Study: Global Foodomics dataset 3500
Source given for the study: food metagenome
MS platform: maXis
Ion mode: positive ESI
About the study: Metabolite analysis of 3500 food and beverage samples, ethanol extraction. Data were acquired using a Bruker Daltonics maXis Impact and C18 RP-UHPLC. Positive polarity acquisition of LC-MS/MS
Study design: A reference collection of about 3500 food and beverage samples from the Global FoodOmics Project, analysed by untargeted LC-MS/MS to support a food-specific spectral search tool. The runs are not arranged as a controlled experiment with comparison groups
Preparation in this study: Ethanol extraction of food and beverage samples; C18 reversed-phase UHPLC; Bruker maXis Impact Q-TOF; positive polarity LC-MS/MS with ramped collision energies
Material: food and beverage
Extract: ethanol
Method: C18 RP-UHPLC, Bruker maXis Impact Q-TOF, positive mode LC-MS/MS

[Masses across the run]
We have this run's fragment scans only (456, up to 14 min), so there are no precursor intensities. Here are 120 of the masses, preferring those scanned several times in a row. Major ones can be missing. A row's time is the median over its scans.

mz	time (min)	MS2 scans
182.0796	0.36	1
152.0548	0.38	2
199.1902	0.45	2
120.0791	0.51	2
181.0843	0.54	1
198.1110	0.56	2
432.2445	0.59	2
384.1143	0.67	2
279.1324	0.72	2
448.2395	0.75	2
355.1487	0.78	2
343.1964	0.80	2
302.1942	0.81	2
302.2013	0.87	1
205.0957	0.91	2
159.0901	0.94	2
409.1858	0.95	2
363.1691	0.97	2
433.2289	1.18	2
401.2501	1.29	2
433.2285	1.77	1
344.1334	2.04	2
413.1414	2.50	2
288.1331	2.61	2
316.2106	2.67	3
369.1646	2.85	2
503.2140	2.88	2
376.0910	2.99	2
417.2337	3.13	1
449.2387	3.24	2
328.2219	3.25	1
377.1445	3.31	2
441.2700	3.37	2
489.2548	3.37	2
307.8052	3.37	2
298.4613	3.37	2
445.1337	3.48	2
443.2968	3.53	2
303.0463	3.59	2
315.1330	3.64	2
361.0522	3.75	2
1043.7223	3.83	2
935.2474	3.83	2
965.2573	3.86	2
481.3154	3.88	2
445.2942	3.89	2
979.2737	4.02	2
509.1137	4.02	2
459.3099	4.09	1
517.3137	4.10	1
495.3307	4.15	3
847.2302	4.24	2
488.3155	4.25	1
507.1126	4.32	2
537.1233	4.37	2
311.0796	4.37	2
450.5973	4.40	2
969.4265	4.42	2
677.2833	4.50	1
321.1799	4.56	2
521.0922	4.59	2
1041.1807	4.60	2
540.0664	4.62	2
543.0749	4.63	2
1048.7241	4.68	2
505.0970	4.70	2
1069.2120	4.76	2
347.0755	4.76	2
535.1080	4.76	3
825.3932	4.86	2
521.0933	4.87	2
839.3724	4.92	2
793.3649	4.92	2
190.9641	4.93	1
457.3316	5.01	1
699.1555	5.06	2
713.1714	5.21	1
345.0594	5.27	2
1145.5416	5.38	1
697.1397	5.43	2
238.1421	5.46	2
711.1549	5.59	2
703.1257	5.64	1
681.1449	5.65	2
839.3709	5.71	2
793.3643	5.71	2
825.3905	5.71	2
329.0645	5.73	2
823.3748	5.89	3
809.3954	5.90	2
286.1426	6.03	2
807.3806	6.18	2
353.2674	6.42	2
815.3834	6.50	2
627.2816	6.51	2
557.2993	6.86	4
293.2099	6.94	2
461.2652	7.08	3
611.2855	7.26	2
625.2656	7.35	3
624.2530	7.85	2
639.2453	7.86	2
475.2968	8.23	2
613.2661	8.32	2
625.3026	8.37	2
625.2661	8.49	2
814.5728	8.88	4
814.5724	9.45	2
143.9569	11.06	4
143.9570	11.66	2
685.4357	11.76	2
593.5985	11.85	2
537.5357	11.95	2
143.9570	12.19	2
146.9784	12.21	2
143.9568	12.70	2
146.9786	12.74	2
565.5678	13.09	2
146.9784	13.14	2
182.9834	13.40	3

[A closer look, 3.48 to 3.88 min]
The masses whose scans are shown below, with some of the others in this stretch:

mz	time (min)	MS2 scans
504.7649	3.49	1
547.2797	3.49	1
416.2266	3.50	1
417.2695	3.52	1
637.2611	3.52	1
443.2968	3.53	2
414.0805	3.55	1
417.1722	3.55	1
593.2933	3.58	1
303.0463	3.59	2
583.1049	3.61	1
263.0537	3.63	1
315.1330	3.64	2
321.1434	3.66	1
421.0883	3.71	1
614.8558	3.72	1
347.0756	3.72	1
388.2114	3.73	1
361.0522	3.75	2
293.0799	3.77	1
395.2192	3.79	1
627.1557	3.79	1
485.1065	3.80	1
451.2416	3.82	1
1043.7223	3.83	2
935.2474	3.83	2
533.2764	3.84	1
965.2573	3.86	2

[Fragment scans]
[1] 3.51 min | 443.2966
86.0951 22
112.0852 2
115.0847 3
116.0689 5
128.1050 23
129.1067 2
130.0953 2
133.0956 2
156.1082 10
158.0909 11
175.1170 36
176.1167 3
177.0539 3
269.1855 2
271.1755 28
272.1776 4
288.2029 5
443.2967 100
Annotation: Fragment formulas: 175.1170 C6H15N4O2+, 128.1050 C7H14NO+. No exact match. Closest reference: IIR, CCC(C)C(N)C(=O)NC(C(=O)NC(CCCN=C(N)N)C(=O)O)C(C)CC ([M+H]+ 401.2871), shifted by +42.0106 (+C2H2O). That gives C20H38N6O5 ([M+H]+). Treat the relationship as a lead only.

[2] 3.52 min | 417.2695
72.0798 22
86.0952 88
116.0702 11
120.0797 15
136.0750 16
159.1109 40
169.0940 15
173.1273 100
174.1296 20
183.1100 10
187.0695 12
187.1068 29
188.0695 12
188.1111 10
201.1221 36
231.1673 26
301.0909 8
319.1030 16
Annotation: C19H37N4O6+; most likely C19H36N4O6 as [M+H]+. No structure assigned. This scan alone may not settle the call. Confidence 0.83.
Candidates for C19H36N4O6 [M+H]+, with the chance of each:
  CC(C)CC(NC(=O)C(NC(=O)C(NC(=O)C(N)CO)C(C)C)C(C)C)C(=O)O (in silico) (7%)
  CCC(C)C(NC(=O)C(NC(=O)C(NC(=O)C(N)CO)C(C)C)C(C)C)C(=O)O (in silico) (3%)
  not listed (90%)

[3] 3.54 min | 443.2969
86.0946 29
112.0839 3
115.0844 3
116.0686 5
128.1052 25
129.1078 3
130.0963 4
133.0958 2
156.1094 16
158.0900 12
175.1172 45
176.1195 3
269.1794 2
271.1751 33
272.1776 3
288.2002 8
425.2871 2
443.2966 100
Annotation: Assigned ions: 175.1172 C6H15N4O2+, 86.0946 C5H12N+. C20H39N6O5+; most likely C20H38N6O5 as [M+H]+. No structure assigned. Confidence 0.98. Likely class: Polypeptides.
Candidates for C20H38N6O5 [M+H]+, with the chance of each:
  Leupeptin acid, CC(=O)NC(CC(C)C)C(=O)NC(CC(C)C)C(=O)NC(CCCN=C(N)N)C(=O)O (19%)
  CCC(C)C(NC(C)=O)C(=O)NC(CC(C)C)C(=O)NC(CCCN=C(N)N)C(=O)O (in silico) (7%)
  not listed (74%)

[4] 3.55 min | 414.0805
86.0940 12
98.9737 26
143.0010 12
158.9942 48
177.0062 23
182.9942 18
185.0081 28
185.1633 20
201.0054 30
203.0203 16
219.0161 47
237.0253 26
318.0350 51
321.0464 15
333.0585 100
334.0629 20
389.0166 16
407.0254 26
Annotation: Likely metal adduct ion. Confidence 0.52.

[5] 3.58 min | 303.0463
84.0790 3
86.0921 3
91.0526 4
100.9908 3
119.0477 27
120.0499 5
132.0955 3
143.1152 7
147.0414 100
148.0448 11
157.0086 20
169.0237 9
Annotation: Assigned ions: 169.0237 C9H6NaO2+, 157.0086 C4H6NaO5+, 119.0477 C8H7O+. C13H12NaO7+; most likely C13H12O7 as [M+Na]+. No structure assigned. Confidence 0.99. Likely class: Cinnamic acids and derivatives.
Candidates for C13H12O7 [M+Na]+, with the chance of each:
  2-(p-coumaroyl)malic acid, O=C(O)CC(OC(=O)C=Cc1ccc(O)cc1)C(=O)O (49%)
  O=C(O)CC(O)C(=O)OC(=O)C=Cc1ccc(O)cc1 (5%)
  not listed (46%)

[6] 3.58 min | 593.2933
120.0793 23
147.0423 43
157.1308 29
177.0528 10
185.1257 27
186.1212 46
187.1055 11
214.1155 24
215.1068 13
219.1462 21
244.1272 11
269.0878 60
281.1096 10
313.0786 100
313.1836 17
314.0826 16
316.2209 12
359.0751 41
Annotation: Ion formula probably C27H41N6O9+. This scan alone may not settle the call. Confidence 0.67.

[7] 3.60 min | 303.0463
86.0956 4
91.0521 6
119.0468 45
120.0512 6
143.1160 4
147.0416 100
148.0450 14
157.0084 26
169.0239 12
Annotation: Peaks explained: 169.0239 C9H6NaO2+, 157.0084 C4H6NaO5+. C13H12NaO7+; most likely C13H12O7 as [M+Na]+. No structure assigned. Confidence 0.99. Likely class: Cinnamic acids and derivatives.
Candidates for C13H12O7 [M+Na]+, with the chance of each:
  2-(p-coumaroyl)malic acid, O=C(O)CC(OC(=O)C=Cc1ccc(O)cc1)C(=O)O (49%)
  O=C(O)CC(O)C(=O)OC(=O)C=Cc1ccc(O)cc1 (5%)
  not listed (46%)

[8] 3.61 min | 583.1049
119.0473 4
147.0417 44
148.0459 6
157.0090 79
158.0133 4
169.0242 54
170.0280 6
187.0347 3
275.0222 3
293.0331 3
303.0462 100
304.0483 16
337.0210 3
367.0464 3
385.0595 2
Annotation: Comes out with scan 5, and together they fit one molecule, C13H12O7, as [M+Na]+ there and [2M+Na]+ here. That would make the ion C26H24NaO14+.

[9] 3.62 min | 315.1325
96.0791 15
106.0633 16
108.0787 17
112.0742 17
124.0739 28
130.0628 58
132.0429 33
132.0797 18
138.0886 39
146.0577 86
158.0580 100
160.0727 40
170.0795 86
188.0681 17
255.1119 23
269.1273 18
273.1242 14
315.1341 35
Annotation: Neutral losses: CH2O2 to 269.1273, C2H4O2 to 255.1119. Fragment formulas: 170.0795 C8H12NO3+, 158.0580 C10H8NO+, 146.0577 C9H8NO+. C17H19N2O4+; most likely C17H18N2O4 as [M+H]+. No structure assigned. Confidence 0.85.

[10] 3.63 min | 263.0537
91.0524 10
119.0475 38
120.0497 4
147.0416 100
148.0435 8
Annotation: Fragment formulas: 147.0416 C9H7O2+, 119.0475 C8H7O+, 91.0524 C7H7+. C13H11O6+; most likely C13H10O6 as [M+H]+. No structure assigned. Confidence 0.84.

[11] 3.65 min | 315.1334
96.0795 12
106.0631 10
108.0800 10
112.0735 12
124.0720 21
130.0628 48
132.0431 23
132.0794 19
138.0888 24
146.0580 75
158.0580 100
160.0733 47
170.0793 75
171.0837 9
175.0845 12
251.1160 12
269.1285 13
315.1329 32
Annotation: Neutral losses: CH2O2 to 269.1285, CH2O2 + H2O to 251.1160. Assigned product ions: 170.0793 C8H12NO3+, 158.0580 C10H8NO+, 146.0580 C9H8NO+, 130.0628 C9H8N+. C17H19N2O4+; most likely C17H18N2O4 as [M+H]+. No structure assigned. Confidence 0.85.

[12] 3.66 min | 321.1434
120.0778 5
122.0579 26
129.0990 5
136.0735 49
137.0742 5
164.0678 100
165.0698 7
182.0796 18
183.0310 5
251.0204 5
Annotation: Assigned product ions: 164.0678 C9H10NO2+, 136.0735 C8H10NO+. The ion is C16H21N2O5+. Confidence 0.98.

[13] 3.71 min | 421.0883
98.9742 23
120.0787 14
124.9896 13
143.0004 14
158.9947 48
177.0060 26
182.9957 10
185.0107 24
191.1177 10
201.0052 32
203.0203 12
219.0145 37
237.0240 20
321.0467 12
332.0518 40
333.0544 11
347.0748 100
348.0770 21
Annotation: Ion formula probably C21H18NaO8+. This ion alone may not settle the call.

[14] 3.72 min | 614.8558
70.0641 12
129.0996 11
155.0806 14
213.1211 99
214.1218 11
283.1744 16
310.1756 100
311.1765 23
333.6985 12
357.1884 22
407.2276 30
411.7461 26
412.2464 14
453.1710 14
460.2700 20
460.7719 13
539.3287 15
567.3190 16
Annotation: By mass alone: 70.0641 C4H8N+.

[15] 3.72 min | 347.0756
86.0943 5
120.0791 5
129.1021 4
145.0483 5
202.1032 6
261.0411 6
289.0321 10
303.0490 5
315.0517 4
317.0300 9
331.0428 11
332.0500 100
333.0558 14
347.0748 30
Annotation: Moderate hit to Limocitrin, COc1cc(-c2oc3c(OC)c(O)cc(O)c3c(=O)c2O)ccc1O; C17H14O8 as [M+H]+. The formula is firmer than the structure. Could also be Quercetagetin 3,3'-dimethyl ether (COc1cc(-c2oc3cc(O)c(O)c(O)c3c(=O)c2OC)ccc1O). Class: Phenylpropanoids and polyketides > Flavonoids.

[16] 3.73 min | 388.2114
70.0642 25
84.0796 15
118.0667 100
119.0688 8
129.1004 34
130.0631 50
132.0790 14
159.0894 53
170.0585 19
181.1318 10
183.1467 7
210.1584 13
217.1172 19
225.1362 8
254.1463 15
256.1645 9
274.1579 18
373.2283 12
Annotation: By mass alone: 84.0796 C5H10N+, 70.0642 C4H8N+. Commonly read as 84.0796 (lysine or pipecolate immonium), 70.0642 (proline immonium), though other structures fit.

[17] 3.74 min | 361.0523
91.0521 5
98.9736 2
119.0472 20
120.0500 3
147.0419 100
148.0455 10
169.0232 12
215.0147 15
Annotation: C15H14NaO9+; most likely C15H14O9 as [M+Na]+. No structure assigned. Confidence 0.99.
Candidates for C15H14O9 [M+Na]+, with the chance of each:
  2-O-acetyl-trans-coutaric acid, CC(=O)OC(C(=O)O)C(OC(=O)C=Cc1ccc(O)cc1)C(=O)O (10%)
  O=C(O)CC(C(=O)O)C(OC(=O)C=Cc1ccc(O)cc1)C(=O)O (7%)
  O=C(O)CC(CC(=O)O)(OC(=O)C=Cc1ccc(O)cc1)C(=O)O (in silico) (4%)
  not listed (79%)

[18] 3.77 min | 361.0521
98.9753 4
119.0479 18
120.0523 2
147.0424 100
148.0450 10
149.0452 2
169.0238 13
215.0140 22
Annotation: Fragments: 169.0238 C9H6NaO2+, 147.0424 C9H7O2+, 119.0479 C8H7O+. C15H14NaO9+; most likely C15H14O9 as [M+Na]+. No structure assigned. Confidence 1.00.
Candidates for C15H14O9 [M+Na]+, with the chance of each:
  2-O-acetyl-trans-coutaric acid, CC(=O)OC(C(=O)O)C(OC(=O)C=Cc1ccc(O)cc1)C(=O)O (10%)
  O=C(O)CC(C(=O)O)C(OC(=O)C=Cc1ccc(O)cc1)C(=O)O (7%)
  O=C(O)CC(CC(=O)O)(OC(=O)C=Cc1ccc(O)cc1)C(=O)O (in silico) (4%)
  not listed (79%)

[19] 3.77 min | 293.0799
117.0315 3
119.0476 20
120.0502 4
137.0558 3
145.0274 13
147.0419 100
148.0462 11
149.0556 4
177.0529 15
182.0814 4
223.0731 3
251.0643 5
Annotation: Peaks explained: 177.0529 C10H9O3+, 147.0419 C9H7O2+, 145.0274 C9H5O2+, 119.0476 C8H7O+. Ion formula probably C18H13O4+. Confidence 0.56.

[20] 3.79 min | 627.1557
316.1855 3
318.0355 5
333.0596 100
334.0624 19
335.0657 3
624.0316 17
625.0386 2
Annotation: The ion is C27H31O17+. Confidence 0.98.

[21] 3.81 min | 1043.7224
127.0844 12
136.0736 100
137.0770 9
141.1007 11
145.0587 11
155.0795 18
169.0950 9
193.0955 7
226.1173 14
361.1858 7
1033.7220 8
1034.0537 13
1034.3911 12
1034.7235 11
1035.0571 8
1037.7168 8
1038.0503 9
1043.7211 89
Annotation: Unassigned.

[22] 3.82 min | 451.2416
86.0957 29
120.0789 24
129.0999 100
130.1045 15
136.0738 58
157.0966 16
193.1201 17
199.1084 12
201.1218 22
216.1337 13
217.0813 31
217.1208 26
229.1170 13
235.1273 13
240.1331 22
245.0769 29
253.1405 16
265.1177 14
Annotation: By mass alone: 86.0957 C5H12N+. Commonly read as 86.0957 (leucine or isoleucine immonium), though other structures fit. Formula candidates: C23H35N2O7+ 0.09.

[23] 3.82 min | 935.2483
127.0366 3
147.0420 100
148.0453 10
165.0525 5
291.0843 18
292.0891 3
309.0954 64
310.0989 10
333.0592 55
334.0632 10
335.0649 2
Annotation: Fragment formulas: 309.0954 C15H17O7+, 291.0843 C15H15O6+, 165.0525 C9H9O3+, 147.0420 C9H7O2+. [M+H]+ of C42H46O24; a weak lead is COc1c(O)cc2oc(-c3ccc(O)c(O)c3)c(OC3OC(COC4OC(CO)C(O)C(O)C4OC(=O)C=Cc4ccc(O)cc4)C(O)C(O)C3OC3OCC(O)(CO)C3O)c(=O)c2c1O or something close to it. Confidence 0.51. Likely class: Flavonoids.
Candidates for C42H46O24 [M+H]+, with the chance of each:
  COc1c(O)cc2oc(-c3ccc(O)c(O)c3)c(OC3OC(COC4OC(CO)C(O)C(O)C4OC(=O)C=Cc4ccc(O)cc4)C(O)C(O)C3OC3OCC(O)(CO)C3O)c(=O)c2c1O (12%)
  not listed (88%)

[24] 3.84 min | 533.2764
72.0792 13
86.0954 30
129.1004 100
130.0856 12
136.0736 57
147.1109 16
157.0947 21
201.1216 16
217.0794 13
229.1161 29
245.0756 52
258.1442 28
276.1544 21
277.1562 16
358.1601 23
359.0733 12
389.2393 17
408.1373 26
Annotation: By mass alone: 86.0954 C5H12N+, 72.0792 C4H10N+. Commonly read as 86.0954 (leucine or isoleucine immonium), though other structures fit.

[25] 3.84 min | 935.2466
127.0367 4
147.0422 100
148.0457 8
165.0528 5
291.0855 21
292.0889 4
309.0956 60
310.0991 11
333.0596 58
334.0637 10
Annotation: Assigned ions: 309.0956 C15H17O7+, 165.0528 C9H9O3+, 147.0422 C9H7O2+. [M+H]+ of C42H46O24; a weak lead is COc1c(O)cc2oc(-c3ccc(O)c(O)c3)c(OC3OC(COC4OC(CO)C(O)C(O)C4OC(=O)C=Cc4ccc(O)cc4)C(O)C(O)C3OC3OCC(O)(CO)C3O)c(=O)c2c1O or something close to it. Confidence 0.51. Likely class: Flavonoids.
Candidates for C42H46O24 [M+H]+, with the chance of each:
  COc1c(O)cc2oc(-c3ccc(O)c(O)c3)c(OC3OC(COC4OC(CO)C(O)C(O)C4OC(=O)C=Cc4ccc(O)cc4)C(O)C(O)C3OC3OCC(O)(CO)C3O)c(=O)c2c1O (12%)
  not listed (88%)

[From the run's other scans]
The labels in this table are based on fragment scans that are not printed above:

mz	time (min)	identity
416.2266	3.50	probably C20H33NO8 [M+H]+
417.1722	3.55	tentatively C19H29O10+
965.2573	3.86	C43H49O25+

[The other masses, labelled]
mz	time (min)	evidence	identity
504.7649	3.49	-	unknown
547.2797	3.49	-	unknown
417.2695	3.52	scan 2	probably C19H36N4O6 [M+H]+
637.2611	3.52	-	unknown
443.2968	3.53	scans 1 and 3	probably C20H38N6O5 [M+H]+
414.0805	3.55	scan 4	probably a metal adduct ion
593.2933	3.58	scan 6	tentatively C27H41N6O9+
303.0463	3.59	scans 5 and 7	probably C13H12O7 [M+Na]+
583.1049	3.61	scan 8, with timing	probably [2M+Na]+ of the molecule that gives 303.0463 (C13H12O7)
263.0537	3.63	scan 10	probably C13H10O6 [M+H]+
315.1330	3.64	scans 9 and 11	probably C17H18N2O4 [M+H]+
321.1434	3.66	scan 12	C16H21N2O5+
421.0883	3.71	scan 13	tentatively C21H18NaO8+
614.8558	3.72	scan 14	unknown
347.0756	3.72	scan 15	tentatively Limocitrin or an isomer, C17H14O8 [M+H]+
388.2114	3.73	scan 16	unknown
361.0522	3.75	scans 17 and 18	probably C15H14O9 [M+Na]+
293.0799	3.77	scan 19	tentatively C18H13O4+
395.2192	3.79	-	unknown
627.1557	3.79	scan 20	C27H31O17+
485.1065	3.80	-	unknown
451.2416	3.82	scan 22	unknown
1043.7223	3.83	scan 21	unknown
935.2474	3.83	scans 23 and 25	tentatively COc1c(O)cc2oc(-c3ccc(O)c(O)c3)c(OC3OC(COC4OC(CO)C(O)C(O)C4OC(=O)C=Cc4ccc(O)cc4)C(O)C(O)C3OC3OCC(O)(CO)C3O)c(=O)c2c1O or an isomer, C42H46O24 [M+H]+
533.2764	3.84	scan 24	unknown

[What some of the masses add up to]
- At 3.59 min, 2 masses probably come from one molecule, C13H12O7: 303.0463 [M+Na]+ and 583.1049 [2M+Na]+.